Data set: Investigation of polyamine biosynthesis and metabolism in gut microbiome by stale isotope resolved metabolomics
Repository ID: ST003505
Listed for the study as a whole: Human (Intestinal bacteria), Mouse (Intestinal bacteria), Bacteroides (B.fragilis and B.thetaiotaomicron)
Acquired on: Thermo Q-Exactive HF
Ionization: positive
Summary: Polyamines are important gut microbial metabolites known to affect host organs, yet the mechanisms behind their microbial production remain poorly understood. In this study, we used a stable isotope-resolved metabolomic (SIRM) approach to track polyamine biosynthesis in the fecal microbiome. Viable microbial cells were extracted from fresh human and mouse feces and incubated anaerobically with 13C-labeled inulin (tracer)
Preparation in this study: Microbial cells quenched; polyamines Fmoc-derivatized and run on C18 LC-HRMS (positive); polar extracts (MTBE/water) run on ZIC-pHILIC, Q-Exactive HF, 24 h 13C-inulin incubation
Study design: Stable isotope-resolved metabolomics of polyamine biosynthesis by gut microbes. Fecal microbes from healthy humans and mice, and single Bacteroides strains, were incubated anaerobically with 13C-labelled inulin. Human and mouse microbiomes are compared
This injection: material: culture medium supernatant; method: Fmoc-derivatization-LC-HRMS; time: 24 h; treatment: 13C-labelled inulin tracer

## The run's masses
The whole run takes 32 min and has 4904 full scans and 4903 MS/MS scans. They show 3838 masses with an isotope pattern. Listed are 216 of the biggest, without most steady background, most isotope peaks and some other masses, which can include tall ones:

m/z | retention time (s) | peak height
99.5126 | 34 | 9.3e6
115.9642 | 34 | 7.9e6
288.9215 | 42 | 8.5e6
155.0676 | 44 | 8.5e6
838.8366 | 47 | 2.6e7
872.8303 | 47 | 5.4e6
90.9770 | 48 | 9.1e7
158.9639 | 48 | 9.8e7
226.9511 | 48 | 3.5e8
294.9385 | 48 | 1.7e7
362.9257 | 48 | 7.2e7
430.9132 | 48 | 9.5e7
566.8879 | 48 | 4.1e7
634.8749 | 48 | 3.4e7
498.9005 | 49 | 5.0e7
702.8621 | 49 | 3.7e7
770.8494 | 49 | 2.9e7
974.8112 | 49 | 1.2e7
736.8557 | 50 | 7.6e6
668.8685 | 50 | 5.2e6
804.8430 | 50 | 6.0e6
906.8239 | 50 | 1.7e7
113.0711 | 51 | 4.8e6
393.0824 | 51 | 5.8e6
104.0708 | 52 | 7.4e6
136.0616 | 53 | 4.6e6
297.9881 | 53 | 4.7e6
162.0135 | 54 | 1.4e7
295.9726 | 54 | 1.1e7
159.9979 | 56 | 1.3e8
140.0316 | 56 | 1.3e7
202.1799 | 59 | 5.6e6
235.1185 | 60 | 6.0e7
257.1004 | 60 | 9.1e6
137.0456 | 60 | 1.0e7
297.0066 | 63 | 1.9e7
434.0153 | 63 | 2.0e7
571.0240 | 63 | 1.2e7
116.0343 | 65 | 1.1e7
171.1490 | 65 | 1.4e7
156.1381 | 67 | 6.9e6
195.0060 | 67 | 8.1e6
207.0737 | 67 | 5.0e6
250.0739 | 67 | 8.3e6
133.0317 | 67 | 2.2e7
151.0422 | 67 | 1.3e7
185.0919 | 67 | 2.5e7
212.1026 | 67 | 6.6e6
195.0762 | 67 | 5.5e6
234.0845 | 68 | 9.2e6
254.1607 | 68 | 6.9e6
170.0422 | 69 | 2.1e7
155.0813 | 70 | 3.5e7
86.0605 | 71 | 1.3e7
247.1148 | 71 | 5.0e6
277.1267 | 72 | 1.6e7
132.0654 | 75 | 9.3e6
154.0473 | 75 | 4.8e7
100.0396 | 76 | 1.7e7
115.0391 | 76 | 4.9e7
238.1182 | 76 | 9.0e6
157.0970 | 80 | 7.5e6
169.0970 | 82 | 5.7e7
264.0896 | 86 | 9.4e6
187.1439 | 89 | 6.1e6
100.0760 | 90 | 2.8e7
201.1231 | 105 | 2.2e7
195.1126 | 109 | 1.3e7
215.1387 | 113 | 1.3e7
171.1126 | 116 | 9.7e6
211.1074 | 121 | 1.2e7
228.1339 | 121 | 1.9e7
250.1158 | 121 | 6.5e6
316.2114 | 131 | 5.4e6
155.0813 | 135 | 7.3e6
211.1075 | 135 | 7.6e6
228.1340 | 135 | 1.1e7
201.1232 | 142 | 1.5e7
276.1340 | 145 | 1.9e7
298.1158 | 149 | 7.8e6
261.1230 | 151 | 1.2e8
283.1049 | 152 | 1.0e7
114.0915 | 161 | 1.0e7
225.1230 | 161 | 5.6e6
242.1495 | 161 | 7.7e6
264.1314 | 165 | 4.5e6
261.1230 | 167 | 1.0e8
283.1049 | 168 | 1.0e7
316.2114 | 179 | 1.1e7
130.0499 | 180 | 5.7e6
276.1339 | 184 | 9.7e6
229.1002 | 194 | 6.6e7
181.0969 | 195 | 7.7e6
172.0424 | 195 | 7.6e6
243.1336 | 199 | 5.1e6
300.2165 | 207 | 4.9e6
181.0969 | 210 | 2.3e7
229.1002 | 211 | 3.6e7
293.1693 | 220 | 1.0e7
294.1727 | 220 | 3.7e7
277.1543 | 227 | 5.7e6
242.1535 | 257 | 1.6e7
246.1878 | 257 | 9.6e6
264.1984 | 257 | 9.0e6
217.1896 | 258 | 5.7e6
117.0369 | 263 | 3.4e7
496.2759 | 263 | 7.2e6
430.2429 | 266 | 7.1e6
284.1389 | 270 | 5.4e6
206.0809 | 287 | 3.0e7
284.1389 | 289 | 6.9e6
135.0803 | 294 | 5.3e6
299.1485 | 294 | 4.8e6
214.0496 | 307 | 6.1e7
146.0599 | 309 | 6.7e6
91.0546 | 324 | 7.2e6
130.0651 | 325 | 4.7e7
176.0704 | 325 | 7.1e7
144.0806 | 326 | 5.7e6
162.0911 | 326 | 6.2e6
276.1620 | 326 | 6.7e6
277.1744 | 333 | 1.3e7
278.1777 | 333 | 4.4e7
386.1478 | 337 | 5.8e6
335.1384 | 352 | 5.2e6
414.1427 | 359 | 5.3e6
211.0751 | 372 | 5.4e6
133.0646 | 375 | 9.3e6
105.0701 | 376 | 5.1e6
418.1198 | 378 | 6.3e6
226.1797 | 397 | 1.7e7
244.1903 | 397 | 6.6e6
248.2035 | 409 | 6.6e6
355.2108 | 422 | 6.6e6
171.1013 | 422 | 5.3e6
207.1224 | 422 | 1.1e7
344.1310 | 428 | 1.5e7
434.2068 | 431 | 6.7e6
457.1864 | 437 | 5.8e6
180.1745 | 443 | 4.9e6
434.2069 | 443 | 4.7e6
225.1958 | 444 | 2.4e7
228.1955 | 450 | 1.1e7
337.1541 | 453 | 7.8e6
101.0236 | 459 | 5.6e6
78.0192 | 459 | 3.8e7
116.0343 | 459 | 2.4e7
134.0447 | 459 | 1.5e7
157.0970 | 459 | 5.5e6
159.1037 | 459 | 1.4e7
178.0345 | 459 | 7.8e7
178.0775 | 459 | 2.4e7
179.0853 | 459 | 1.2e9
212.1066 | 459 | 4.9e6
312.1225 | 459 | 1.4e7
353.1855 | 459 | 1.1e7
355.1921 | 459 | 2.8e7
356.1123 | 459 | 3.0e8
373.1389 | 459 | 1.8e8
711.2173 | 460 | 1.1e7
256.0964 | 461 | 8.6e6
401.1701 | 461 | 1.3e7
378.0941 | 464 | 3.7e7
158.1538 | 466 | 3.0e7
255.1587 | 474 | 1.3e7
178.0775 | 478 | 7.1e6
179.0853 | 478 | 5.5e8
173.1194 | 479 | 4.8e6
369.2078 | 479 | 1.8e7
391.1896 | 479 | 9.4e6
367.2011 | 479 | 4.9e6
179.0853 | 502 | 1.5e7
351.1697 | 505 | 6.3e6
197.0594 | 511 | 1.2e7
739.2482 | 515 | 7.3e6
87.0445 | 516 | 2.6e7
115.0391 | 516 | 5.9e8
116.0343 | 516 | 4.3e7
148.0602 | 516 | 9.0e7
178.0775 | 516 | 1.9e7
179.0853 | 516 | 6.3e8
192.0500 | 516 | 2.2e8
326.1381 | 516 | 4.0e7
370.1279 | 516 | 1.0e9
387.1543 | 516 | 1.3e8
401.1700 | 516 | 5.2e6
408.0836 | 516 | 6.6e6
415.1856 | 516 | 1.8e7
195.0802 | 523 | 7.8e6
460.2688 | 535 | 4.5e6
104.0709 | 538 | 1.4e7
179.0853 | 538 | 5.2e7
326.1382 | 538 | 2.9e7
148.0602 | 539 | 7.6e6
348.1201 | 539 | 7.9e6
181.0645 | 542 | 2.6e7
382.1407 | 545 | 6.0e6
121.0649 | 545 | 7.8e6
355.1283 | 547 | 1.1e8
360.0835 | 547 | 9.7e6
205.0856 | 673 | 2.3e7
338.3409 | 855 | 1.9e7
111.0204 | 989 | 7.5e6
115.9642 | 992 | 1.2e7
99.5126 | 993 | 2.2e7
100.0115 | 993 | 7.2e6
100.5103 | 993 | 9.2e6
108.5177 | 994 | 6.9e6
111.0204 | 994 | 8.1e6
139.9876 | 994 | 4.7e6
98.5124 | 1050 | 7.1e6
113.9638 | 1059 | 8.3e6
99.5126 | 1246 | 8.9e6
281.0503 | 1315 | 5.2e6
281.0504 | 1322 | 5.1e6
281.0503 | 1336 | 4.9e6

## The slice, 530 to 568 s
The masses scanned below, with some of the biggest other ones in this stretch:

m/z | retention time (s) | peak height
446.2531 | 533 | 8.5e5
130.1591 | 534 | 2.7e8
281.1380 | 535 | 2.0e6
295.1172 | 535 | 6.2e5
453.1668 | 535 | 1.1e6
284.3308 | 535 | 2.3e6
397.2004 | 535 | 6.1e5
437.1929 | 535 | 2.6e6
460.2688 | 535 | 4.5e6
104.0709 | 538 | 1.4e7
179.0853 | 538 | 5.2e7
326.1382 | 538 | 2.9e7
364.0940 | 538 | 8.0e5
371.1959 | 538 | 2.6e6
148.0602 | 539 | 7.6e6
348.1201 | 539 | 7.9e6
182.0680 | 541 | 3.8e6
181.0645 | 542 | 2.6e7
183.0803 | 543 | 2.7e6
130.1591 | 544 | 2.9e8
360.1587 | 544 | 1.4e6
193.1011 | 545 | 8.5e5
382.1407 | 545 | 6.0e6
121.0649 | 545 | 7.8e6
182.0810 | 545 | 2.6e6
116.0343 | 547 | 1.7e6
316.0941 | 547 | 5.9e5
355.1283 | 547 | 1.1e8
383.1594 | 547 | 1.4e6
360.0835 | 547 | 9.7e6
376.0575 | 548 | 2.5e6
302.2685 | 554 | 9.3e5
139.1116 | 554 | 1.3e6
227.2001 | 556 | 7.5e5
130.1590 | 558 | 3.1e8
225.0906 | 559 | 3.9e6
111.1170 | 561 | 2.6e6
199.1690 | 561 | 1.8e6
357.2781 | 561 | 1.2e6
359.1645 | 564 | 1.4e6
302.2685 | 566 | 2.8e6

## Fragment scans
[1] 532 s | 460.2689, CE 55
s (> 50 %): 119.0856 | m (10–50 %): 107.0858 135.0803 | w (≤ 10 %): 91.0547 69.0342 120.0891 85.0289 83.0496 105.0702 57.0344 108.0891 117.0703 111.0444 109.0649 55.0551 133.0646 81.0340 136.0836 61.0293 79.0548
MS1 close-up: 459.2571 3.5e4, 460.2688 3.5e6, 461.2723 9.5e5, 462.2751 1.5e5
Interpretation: Candidate ion formulas, none certain: C26H38NO6+, score 0.87. If C26H38NO6+: fragments: 135.0803 C9H11O+, 119.0856 C9H11+, 107.0858 C8H11+, 91.0547 C7H7+, 69.0342 C4H5O+. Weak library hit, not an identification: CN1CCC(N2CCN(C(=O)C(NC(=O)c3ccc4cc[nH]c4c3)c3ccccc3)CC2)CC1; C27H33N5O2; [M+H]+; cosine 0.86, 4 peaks.

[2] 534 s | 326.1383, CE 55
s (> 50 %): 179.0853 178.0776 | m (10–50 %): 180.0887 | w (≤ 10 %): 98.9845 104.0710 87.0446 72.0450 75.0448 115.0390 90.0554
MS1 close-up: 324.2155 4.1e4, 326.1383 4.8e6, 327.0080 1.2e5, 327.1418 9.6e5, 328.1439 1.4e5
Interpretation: Tentative composition C19H20NO4+. Class: Fluorenes.
Annotated peaks: 178.0776 C14H10+• | 179.0853 C14H11+

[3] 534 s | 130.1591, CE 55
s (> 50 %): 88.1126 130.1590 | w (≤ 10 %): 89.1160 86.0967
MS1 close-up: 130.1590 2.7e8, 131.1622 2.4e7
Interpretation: Ion formula C8H20N+; adduct and structure open. Class: Organonitrogen compounds.
Annotated peaks: 88.1126 C5H14N+ (C3H6 lost) | 130.1590 C8H20N+ (precursor)

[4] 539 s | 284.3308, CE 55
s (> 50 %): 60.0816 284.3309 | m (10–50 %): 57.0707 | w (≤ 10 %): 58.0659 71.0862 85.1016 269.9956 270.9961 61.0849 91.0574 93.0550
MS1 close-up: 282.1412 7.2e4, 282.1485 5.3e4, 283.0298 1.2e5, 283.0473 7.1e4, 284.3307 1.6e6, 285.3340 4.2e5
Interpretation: Likely formula C19H42N ([M]+, ion C19H42N+). Class: Organonitrogen compounds.
Annotated peaks: 57.0707 C4H9+ | 58.0659 C3H8N+ | 60.0816 C3H10N+ | 71.0862 C5H11+ | 85.1016 C6H13+ | 284.3309 C19H42N+ (precursor)

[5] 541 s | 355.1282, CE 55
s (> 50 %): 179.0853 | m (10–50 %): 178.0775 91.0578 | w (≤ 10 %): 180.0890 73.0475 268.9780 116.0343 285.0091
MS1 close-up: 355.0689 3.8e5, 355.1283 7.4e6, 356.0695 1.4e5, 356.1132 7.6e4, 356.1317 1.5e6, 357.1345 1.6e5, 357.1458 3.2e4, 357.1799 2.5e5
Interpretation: Level 4: C19H18N2O5 | [M+H]+.
Annotated peaks: 178.0775 C14H10+• | 179.0853 C14H11+

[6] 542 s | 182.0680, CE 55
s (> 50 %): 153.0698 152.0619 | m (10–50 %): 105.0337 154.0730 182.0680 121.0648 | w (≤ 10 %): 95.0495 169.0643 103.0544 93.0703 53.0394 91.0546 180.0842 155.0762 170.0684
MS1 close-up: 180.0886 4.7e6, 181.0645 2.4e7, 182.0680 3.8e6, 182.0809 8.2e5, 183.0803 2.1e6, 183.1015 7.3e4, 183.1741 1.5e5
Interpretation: Likely formula C13H8O ([M+H]+, ion C13H9O+). What was isolated is the M+1 isotope of that ion.

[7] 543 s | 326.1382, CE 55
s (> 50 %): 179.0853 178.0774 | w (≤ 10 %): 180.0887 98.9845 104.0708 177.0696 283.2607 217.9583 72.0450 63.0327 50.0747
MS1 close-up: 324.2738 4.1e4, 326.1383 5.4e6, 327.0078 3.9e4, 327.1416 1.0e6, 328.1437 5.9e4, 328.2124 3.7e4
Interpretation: Tentative composition C19H20NO4+. Class: Fluorenes.
Annotated peaks: 178.0774 C14H10+• | 179.0853 C14H11+

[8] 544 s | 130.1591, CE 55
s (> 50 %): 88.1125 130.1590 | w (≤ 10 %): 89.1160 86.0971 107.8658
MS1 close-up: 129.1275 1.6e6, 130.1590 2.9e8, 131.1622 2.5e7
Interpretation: Ion formula C8H20N+; adduct and structure open. Class: Organonitrogen compounds.
Annotated peaks: 88.1125 C5H14N+ (C3H6 lost) | 130.1590 C8H20N+ (precursor)

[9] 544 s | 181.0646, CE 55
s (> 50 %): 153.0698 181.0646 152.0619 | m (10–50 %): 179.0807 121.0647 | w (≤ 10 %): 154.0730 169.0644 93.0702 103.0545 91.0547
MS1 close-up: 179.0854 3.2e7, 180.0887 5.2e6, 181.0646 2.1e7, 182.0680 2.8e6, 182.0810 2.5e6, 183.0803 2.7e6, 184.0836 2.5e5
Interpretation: Ion formula C13H9O+; adduct and structure open.
Annotated peaks: 152.0619 C12H8+• | 153.0698 C12H9+ (CO lost) | 181.0646 C13H9O+ (precursor)

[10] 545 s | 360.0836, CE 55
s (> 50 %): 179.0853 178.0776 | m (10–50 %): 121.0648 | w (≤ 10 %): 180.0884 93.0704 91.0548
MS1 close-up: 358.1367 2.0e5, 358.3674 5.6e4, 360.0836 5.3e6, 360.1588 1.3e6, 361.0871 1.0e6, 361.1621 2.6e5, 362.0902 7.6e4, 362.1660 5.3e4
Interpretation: Tentative composition C19H15NNaO5+. Class: Fluorenes.
Chance of each structure for C19H15NO5 [M+Na]+: O=C(OCC1c2ccccc2-c2ccccc21)ON1C(=O)CCC1=O, p=46% | none of these, p=54%
Annotated peaks: 121.0648 C8H9O+ | 178.0776 C14H10+• | 179.0853 C14H11+

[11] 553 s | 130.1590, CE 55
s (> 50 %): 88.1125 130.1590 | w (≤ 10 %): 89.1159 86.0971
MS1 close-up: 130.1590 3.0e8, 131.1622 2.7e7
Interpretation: Ion formula C8H20N+; adduct and structure open. Class: Organonitrogen compounds.
Annotated peaks: 88.1125 C5H14N+ (C3H6 lost) | 130.1590 C8H20N+ (precursor)

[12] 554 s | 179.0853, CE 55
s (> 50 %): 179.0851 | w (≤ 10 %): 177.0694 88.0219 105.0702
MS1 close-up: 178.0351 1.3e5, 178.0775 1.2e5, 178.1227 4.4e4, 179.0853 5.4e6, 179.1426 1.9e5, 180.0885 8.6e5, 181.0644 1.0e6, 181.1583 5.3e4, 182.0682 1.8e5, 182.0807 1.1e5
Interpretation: This mass peaks at the same time as that of scan 2, which has this ion among its fragments, so it may be a piece broken off in the ion source. Going by this scan only: Ion formula C14H11+; adduct and structure open.

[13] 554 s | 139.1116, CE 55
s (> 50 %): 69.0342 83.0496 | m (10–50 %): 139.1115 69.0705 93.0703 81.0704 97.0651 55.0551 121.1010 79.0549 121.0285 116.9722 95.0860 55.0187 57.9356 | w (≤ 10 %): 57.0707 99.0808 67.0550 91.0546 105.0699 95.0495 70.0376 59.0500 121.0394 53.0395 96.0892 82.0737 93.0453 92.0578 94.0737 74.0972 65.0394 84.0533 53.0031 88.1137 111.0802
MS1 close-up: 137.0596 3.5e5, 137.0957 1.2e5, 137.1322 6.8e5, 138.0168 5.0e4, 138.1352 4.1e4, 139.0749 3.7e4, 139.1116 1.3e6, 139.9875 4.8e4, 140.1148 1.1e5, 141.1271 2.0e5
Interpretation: Likely formula C9H14O ([M+H]+, ion C9H15O+).
Annotated peaks: 55.0187 C3H3O+ (C6H12 lost) | 55.0551 C4H7+ (C5H8O lost) | 57.0707 C4H9+ (C5H6O lost) | 59.0500 C3H7O+ (C6H8 lost) | 67.0550 C5H7+ (C4H8O lost) | 69.0342 C4H5O+ (C5H10 lost) | 69.0705 C5H9+ (C4H6O lost) | 79.0549 C6H7+ (C3H8O lost) | 81.0704 C6H9+ (C3H6O lost) | 83.0496 C5H7O+ (C4H8 lost) | 91.0546 C7H7+ | 93.0703 C7H9+ (C2H6O lost) | 95.0495 C6H7O+ (C3H8 lost) | 95.0860 C7H11+ (C2H4O lost) | 97.0651 C6H9O+ (C3H6 lost) | 99.0808 C6H11O+ (C3H4 lost) | 105.0699 C8H9+ | 121.1010 C9H13+ (H2O lost) | 139.1115 C9H15O+ (precursor)

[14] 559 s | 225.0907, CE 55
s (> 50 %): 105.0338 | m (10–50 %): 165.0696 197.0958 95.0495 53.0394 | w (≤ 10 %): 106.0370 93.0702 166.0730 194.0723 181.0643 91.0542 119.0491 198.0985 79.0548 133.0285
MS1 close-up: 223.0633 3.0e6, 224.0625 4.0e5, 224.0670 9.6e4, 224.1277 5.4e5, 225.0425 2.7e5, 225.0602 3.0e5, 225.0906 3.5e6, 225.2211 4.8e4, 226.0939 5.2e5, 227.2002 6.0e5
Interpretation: Ion formula C15H13O2+; adduct and structure open.
Chance of each structure for C15H14O3 [M+H-H2O]+: methyl 2-hydroxy-2,2-diphenylacetate, COC(=O)C(O)(c1ccccc1)c1ccccc1, p=12% | 2-hydroxy-2-methoxy-1,2-diphenylethanone, COC(O)(C(=O)c1ccccc1)c1ccccc1 (in silico), p=6% | none of these, p=82%
Annotated peaks: 53.0394 C4H5+ | 93.0702 C7H9+ | 95.0495 C6H7O+ | 105.0338 C7H5O+ | 165.0696 C13H9+ (C2H4O2 lost) | 197.0958 C14H13O+ (CO lost)

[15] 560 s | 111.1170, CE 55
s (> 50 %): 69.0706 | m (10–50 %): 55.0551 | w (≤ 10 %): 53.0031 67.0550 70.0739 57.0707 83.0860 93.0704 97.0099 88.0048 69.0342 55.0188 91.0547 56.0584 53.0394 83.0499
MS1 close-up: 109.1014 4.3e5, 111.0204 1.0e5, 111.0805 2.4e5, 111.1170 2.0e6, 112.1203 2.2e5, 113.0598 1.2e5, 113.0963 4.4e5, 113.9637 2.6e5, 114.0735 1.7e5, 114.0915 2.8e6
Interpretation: Ion formula C8H15+; adduct and structure open. May be an in-source fragment.
Annotated peaks: 55.0551 C4H7+ (C4H8 lost) | 67.0550 C5H7+ (C3H8 lost) | 69.0706 C5H9+ (C3H6 lost)

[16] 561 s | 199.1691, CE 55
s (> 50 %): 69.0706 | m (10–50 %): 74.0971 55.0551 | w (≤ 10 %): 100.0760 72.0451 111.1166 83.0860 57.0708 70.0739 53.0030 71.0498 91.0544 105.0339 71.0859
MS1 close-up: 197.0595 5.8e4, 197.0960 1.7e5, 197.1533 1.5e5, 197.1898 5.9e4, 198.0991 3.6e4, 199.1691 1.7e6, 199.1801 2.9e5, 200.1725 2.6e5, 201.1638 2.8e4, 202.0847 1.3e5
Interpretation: Ion formula C12H23O2+; adduct and structure open.
Annotated peaks: 55.0551 C4H7+ | 57.0708 C4H9+ | 69.0706 C5H9+ | 83.0860 C6H11+ | 111.1166 C8H15+ (C4H8O2 lost)

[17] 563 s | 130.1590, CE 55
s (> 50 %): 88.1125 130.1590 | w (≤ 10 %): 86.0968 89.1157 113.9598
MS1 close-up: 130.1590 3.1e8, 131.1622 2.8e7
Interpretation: Ion formula C8H20N+; adduct and structure open. Class: Organonitrogen compounds.
Annotated peaks: 88.1125 C5H14N+ (C3H6 lost) | 130.1590 C8H20N+ (precursor)

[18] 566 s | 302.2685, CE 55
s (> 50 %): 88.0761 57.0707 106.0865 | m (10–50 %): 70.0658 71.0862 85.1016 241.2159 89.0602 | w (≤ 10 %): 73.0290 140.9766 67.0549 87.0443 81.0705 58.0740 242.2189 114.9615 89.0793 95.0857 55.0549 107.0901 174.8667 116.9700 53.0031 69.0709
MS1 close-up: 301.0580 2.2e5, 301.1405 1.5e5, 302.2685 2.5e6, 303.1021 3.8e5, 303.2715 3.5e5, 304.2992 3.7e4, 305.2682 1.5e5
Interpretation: Likely formula C17H35NO3 ([M+H]+, ion C17H36NO3+). Class: Fatty Acyls.
Chance of each structure for C17H35NO3 [M+H]+: N,N-bis(2-hydroxyethyl)tridecanamide, CCCCCCCCCCCCC(=O)N(CCO)CCO, p=16% | none of these, p=84%
Annotated peaks: 57.0707 C4H9+ | 67.0549 C5H7+ | 70.0658 C4H8N+ | 71.0862 C5H11+ | 73.0290 C3H5O2+ | 85.1016 C6H13+ | 88.0761 C4H10NO+ | 106.0865 C4H12NO2+ | 241.2159 C15H29O2+ (C2H7NO lost)

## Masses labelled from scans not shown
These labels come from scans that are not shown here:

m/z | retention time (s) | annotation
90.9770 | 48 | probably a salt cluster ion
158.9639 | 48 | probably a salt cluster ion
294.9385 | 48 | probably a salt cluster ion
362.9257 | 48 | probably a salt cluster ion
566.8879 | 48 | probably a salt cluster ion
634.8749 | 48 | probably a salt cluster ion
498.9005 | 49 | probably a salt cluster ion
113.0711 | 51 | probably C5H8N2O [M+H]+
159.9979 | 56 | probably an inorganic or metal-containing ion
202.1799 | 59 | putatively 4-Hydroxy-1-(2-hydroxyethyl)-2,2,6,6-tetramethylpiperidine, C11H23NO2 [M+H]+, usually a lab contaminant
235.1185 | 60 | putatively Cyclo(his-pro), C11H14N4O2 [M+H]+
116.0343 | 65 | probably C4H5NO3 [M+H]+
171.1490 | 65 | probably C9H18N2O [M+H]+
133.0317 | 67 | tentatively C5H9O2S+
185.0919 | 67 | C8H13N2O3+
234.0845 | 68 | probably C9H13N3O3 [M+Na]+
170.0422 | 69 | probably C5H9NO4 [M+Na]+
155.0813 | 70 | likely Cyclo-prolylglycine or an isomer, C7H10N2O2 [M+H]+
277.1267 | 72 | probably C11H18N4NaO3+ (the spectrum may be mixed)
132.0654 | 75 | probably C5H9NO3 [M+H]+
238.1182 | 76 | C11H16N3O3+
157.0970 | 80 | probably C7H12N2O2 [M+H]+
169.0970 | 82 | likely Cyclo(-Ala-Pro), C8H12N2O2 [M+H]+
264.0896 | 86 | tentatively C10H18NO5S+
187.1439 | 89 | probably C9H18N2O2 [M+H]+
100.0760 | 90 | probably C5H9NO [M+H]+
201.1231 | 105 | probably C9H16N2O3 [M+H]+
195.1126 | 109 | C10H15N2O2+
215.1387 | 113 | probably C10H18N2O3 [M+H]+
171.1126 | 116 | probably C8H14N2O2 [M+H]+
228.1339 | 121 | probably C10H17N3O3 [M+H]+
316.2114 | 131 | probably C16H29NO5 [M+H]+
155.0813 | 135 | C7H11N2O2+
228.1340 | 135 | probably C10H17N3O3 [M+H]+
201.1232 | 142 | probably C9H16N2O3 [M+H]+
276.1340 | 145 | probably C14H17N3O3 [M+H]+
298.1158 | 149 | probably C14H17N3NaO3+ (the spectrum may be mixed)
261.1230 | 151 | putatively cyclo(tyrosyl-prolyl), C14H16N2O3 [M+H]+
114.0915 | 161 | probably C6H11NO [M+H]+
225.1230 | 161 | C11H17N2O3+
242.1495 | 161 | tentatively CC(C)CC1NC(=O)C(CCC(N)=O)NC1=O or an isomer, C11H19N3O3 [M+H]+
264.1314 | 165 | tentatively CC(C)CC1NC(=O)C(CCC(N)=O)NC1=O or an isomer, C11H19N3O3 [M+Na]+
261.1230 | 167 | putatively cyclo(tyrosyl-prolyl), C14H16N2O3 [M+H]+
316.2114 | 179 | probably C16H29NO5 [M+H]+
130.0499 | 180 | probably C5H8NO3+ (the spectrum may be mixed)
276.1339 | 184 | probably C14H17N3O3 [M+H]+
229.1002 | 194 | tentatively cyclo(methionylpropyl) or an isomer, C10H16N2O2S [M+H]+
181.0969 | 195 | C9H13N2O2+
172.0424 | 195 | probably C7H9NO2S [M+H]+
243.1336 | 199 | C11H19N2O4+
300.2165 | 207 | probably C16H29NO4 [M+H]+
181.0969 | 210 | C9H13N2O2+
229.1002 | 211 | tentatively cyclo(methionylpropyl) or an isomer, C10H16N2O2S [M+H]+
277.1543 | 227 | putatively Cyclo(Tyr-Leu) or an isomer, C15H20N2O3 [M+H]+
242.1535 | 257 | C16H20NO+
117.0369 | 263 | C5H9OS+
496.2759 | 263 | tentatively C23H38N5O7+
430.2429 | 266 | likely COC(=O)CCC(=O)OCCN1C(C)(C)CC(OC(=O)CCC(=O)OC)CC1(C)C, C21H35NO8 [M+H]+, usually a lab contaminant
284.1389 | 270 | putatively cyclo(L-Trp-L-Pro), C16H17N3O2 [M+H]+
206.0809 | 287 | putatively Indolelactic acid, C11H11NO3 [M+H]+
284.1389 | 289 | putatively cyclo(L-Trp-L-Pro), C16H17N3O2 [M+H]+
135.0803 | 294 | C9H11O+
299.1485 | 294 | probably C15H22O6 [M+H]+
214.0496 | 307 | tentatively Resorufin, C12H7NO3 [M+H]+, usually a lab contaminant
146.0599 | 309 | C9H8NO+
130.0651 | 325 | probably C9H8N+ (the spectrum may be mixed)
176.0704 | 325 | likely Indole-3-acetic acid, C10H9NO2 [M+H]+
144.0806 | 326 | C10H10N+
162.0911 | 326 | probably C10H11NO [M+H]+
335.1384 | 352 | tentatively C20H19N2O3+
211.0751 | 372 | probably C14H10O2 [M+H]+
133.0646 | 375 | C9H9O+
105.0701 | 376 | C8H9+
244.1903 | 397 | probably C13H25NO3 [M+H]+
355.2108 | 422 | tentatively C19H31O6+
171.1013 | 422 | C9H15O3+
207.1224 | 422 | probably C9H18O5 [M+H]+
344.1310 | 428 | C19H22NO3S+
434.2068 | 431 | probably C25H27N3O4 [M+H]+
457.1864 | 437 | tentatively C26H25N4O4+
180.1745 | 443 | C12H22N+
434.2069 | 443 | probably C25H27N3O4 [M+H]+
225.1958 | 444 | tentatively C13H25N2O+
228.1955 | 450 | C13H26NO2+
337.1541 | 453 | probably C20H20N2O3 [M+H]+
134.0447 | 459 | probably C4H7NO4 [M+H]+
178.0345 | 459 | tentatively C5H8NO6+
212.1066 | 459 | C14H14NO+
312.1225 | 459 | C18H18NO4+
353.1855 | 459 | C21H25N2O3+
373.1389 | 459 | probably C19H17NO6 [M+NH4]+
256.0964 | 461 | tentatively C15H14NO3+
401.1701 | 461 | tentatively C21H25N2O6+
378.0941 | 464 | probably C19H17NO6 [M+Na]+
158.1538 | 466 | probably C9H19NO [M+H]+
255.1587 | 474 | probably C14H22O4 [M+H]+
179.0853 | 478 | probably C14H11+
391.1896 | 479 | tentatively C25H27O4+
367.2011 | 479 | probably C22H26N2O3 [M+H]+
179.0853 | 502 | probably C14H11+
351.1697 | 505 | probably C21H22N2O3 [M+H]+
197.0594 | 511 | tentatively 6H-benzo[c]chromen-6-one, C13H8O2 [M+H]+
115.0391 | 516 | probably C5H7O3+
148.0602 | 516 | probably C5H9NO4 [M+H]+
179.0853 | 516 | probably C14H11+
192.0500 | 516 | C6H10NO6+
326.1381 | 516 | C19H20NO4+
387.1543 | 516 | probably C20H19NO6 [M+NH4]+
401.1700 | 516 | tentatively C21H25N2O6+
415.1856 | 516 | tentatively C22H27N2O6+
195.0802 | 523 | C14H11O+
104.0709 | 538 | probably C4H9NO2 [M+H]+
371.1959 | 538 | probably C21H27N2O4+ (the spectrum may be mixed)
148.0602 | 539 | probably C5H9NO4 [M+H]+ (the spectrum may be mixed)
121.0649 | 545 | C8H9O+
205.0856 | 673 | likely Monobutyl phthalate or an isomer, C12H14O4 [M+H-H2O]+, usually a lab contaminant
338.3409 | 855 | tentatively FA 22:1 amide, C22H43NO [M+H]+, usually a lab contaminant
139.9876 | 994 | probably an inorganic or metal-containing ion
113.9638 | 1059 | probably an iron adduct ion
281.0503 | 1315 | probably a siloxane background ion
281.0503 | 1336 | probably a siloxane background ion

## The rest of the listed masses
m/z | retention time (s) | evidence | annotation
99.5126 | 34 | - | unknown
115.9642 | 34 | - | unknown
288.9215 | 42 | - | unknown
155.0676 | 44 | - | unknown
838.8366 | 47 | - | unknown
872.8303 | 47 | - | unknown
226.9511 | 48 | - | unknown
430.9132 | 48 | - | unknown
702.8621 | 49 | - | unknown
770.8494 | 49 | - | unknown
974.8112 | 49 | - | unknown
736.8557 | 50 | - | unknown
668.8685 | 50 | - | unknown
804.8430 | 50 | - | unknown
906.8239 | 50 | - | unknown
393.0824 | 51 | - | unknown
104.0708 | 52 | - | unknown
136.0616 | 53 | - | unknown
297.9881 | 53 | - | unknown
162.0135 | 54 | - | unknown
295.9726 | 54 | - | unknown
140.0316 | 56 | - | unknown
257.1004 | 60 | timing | probably [M+Na]+ of the molecule that gives 235.1185 (putatively Cyclo(his-pro))
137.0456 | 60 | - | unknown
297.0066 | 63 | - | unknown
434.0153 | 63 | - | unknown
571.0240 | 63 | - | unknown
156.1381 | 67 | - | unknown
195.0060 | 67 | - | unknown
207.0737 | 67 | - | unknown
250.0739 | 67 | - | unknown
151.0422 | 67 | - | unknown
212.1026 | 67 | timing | probably [M+H]+ of the molecule that gives 234.0845 (C9H13N3O3)
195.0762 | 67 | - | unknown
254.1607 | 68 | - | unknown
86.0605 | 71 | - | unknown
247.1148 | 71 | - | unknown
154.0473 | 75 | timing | probably [M+Na]+ of the molecule that gives 132.0654 (C5H9NO3)
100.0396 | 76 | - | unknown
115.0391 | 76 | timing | probably [M+H-NH3]+ of the molecule that gives 132.0654 (C5H9NO3)
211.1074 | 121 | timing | probably [M+H-NH3]+ of the molecule that gives 228.1339 (C10H17N3O3)
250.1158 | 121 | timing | probably [M+Na]+ of the molecule that gives 228.1339 (C10H17N3O3)
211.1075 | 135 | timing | probably [M+H-NH3]+ of the molecule that gives 228.1340 (C10H17N3O3)
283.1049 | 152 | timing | probably [M+Na]+ of the molecule that gives 261.1230 (putatively cyclo(tyrosyl-prolyl))
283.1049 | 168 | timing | probably [M+Na]+ of the molecule that gives 261.1230 (putatively cyclo(tyrosyl-prolyl))
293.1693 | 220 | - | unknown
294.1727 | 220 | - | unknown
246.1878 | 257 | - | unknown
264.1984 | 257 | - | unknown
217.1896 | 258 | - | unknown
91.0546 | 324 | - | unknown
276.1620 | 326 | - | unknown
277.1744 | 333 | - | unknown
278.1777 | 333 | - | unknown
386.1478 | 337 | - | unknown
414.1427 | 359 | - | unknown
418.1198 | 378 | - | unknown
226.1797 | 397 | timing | probably [M+H-H2O]+ of the molecule that gives 244.1903 (C13H25NO3)
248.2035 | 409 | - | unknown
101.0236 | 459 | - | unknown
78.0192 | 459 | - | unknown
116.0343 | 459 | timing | probably [M+H-H2O]+ of the molecule that gives 134.0447 (C4H7NO4)
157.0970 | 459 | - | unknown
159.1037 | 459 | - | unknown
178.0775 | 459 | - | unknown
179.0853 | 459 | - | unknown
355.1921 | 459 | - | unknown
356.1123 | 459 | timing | probably [M+H]+ of the molecule that gives 373.1389 (C19H17NO6)
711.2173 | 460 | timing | probably [2M+H]+ of the molecule that gives 373.1389 (C19H17NO6)
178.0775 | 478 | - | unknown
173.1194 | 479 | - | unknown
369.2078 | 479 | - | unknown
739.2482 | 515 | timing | probably [2M+H]+ of the molecule that gives 387.1543 (C20H19NO6)
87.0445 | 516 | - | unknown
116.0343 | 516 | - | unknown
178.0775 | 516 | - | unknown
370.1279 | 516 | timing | probably [M+H]+ of the molecule that gives 387.1543 (C20H19NO6)
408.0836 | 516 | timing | probably [M+K]+ of the molecule that gives 387.1543 (C20H19NO6)
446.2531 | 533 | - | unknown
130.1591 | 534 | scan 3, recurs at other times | C8H20N+ (perhaps background, or a peak's tail)
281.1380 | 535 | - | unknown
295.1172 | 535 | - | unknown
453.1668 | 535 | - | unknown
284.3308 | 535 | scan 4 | probably C19H42N [M]+
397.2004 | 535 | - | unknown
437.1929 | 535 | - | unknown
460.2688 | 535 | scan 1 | unknown
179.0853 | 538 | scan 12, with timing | C14H11+, probably an in-source fragment of the molecule that gives 326.1382 (tentatively C19H19NO4)
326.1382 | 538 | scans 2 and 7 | tentatively C19H20NO4+, which with 348.1201, 364.0940 and 179.0853 fits [M+H]+ of C19H19NO4
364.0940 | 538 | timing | probably [M+K]+ of the molecule that gives 326.1382 (tentatively C19H19NO4)
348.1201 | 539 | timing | probably [M+Na]+ of the molecule that gives 326.1382 (tentatively C19H19NO4)
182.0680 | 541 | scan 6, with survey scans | probably an isotope peak of 181.0645
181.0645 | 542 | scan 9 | C13H9O+
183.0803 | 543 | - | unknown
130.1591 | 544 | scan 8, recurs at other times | C8H20N+ (perhaps background, or a peak's tail)
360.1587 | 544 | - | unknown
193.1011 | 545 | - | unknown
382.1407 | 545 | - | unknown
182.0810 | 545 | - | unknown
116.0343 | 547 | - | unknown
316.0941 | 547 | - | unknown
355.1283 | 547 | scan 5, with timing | probably [M+NH4]+ of the molecule that gives 360.0835 (tentatively C19H15NO5)
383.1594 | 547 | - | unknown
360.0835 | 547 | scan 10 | tentatively C19H15NNaO5+, which with 355.1283 and 376.0575 fits [M+Na]+ of C19H15NO5
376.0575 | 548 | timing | probably [M+K]+ of the molecule that gives 360.0835 (tentatively C19H15NO5)
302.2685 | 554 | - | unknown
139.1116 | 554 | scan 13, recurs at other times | probably C9H14O [M+H]+ (perhaps background, or a peak's tail)
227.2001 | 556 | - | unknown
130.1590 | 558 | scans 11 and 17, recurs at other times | C8H20N+ (perhaps background, or a peak's tail)
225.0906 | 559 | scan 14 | C15H13O2+
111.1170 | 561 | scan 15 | probably C8H15+
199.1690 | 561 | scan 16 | C12H23O2+
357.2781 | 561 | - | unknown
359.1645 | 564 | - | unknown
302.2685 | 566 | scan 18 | probably C17H35NO3 [M+H]+
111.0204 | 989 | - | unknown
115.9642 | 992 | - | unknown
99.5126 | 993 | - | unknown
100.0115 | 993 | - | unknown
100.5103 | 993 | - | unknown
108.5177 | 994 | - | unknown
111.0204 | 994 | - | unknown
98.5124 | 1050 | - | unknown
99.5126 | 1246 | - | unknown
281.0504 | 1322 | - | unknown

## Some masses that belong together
- At 60 s, 2 masses probably come from one molecule, putatively Cyclo(his-pro) (C11H14N4O2): 235.1185 [M+H]+ and 257.1004 [M+Na]+.
- At 68 s, 2 masses probably come from one molecule, C9H13N3O3: 234.0845 [M+Na]+ and 212.1026 [M+H]+.
- At 75 s, 3 masses probably come from one molecule, C5H9NO3: 132.0654 [M+H]+, 154.0473 [M+Na]+ and 115.0391 [M+H-NH3]+.
- At 121 s, 3 masses probably come from one molecule, C10H17N3O3: 228.1339 [M+H]+, 250.1158 [M+Na]+ and 211.1074 [M+H-NH3]+.
- At 135 s, 2 masses probably come from one molecule, C10H17N3O3: 228.1340 [M+H]+ and 211.1075 [M+H-NH3]+.
- At 151 s, 2 masses probably come from one molecule, putatively cyclo(tyrosyl-prolyl) (C14H16N2O3): 261.1230 [M+H]+ and 283.1049 [M+Na]+.
- At 167 s, 2 masses probably come from one molecule, putatively cyclo(tyrosyl-prolyl) (C14H16N2O3): 261.1230 [M+H]+ and 283.1049 [M+Na]+.
- At 397 s, 2 masses probably come from one molecule, C13H25NO3: 244.1903 [M+H]+ and 226.1797 [M+H-H2O]+.
- At 459 s, 3 masses probably come from one molecule, C19H17NO6: 373.1389 [M+NH4]+, 356.1123 [M+H]+ and 711.2173 [2M+H]+.
- At 459 s, 2 masses probably come from one molecule, C4H7NO4: 134.0447 [M+H]+ and 116.0343 [M+H-H2O]+.
- At 516 s, 4 masses probably come from one molecule, C20H19NO6: 387.1543 [M+NH4]+, 370.1279 [M+H]+, 408.0836 [M+K]+ and 739.2482 [2M+H]+.
- At 538 s, 4 masses probably come from one molecule, C19H19NO4: 326.1382 [M+H]+, 348.1201 [M+Na]+, 364.0940 [M+K]+ and 179.0853 fragment.
- At 547 s, 3 masses probably come from one molecule, C19H15NO5: 360.0835 [M+Na]+, 355.1283 [M+NH4]+ and 376.0575 [M+K]+.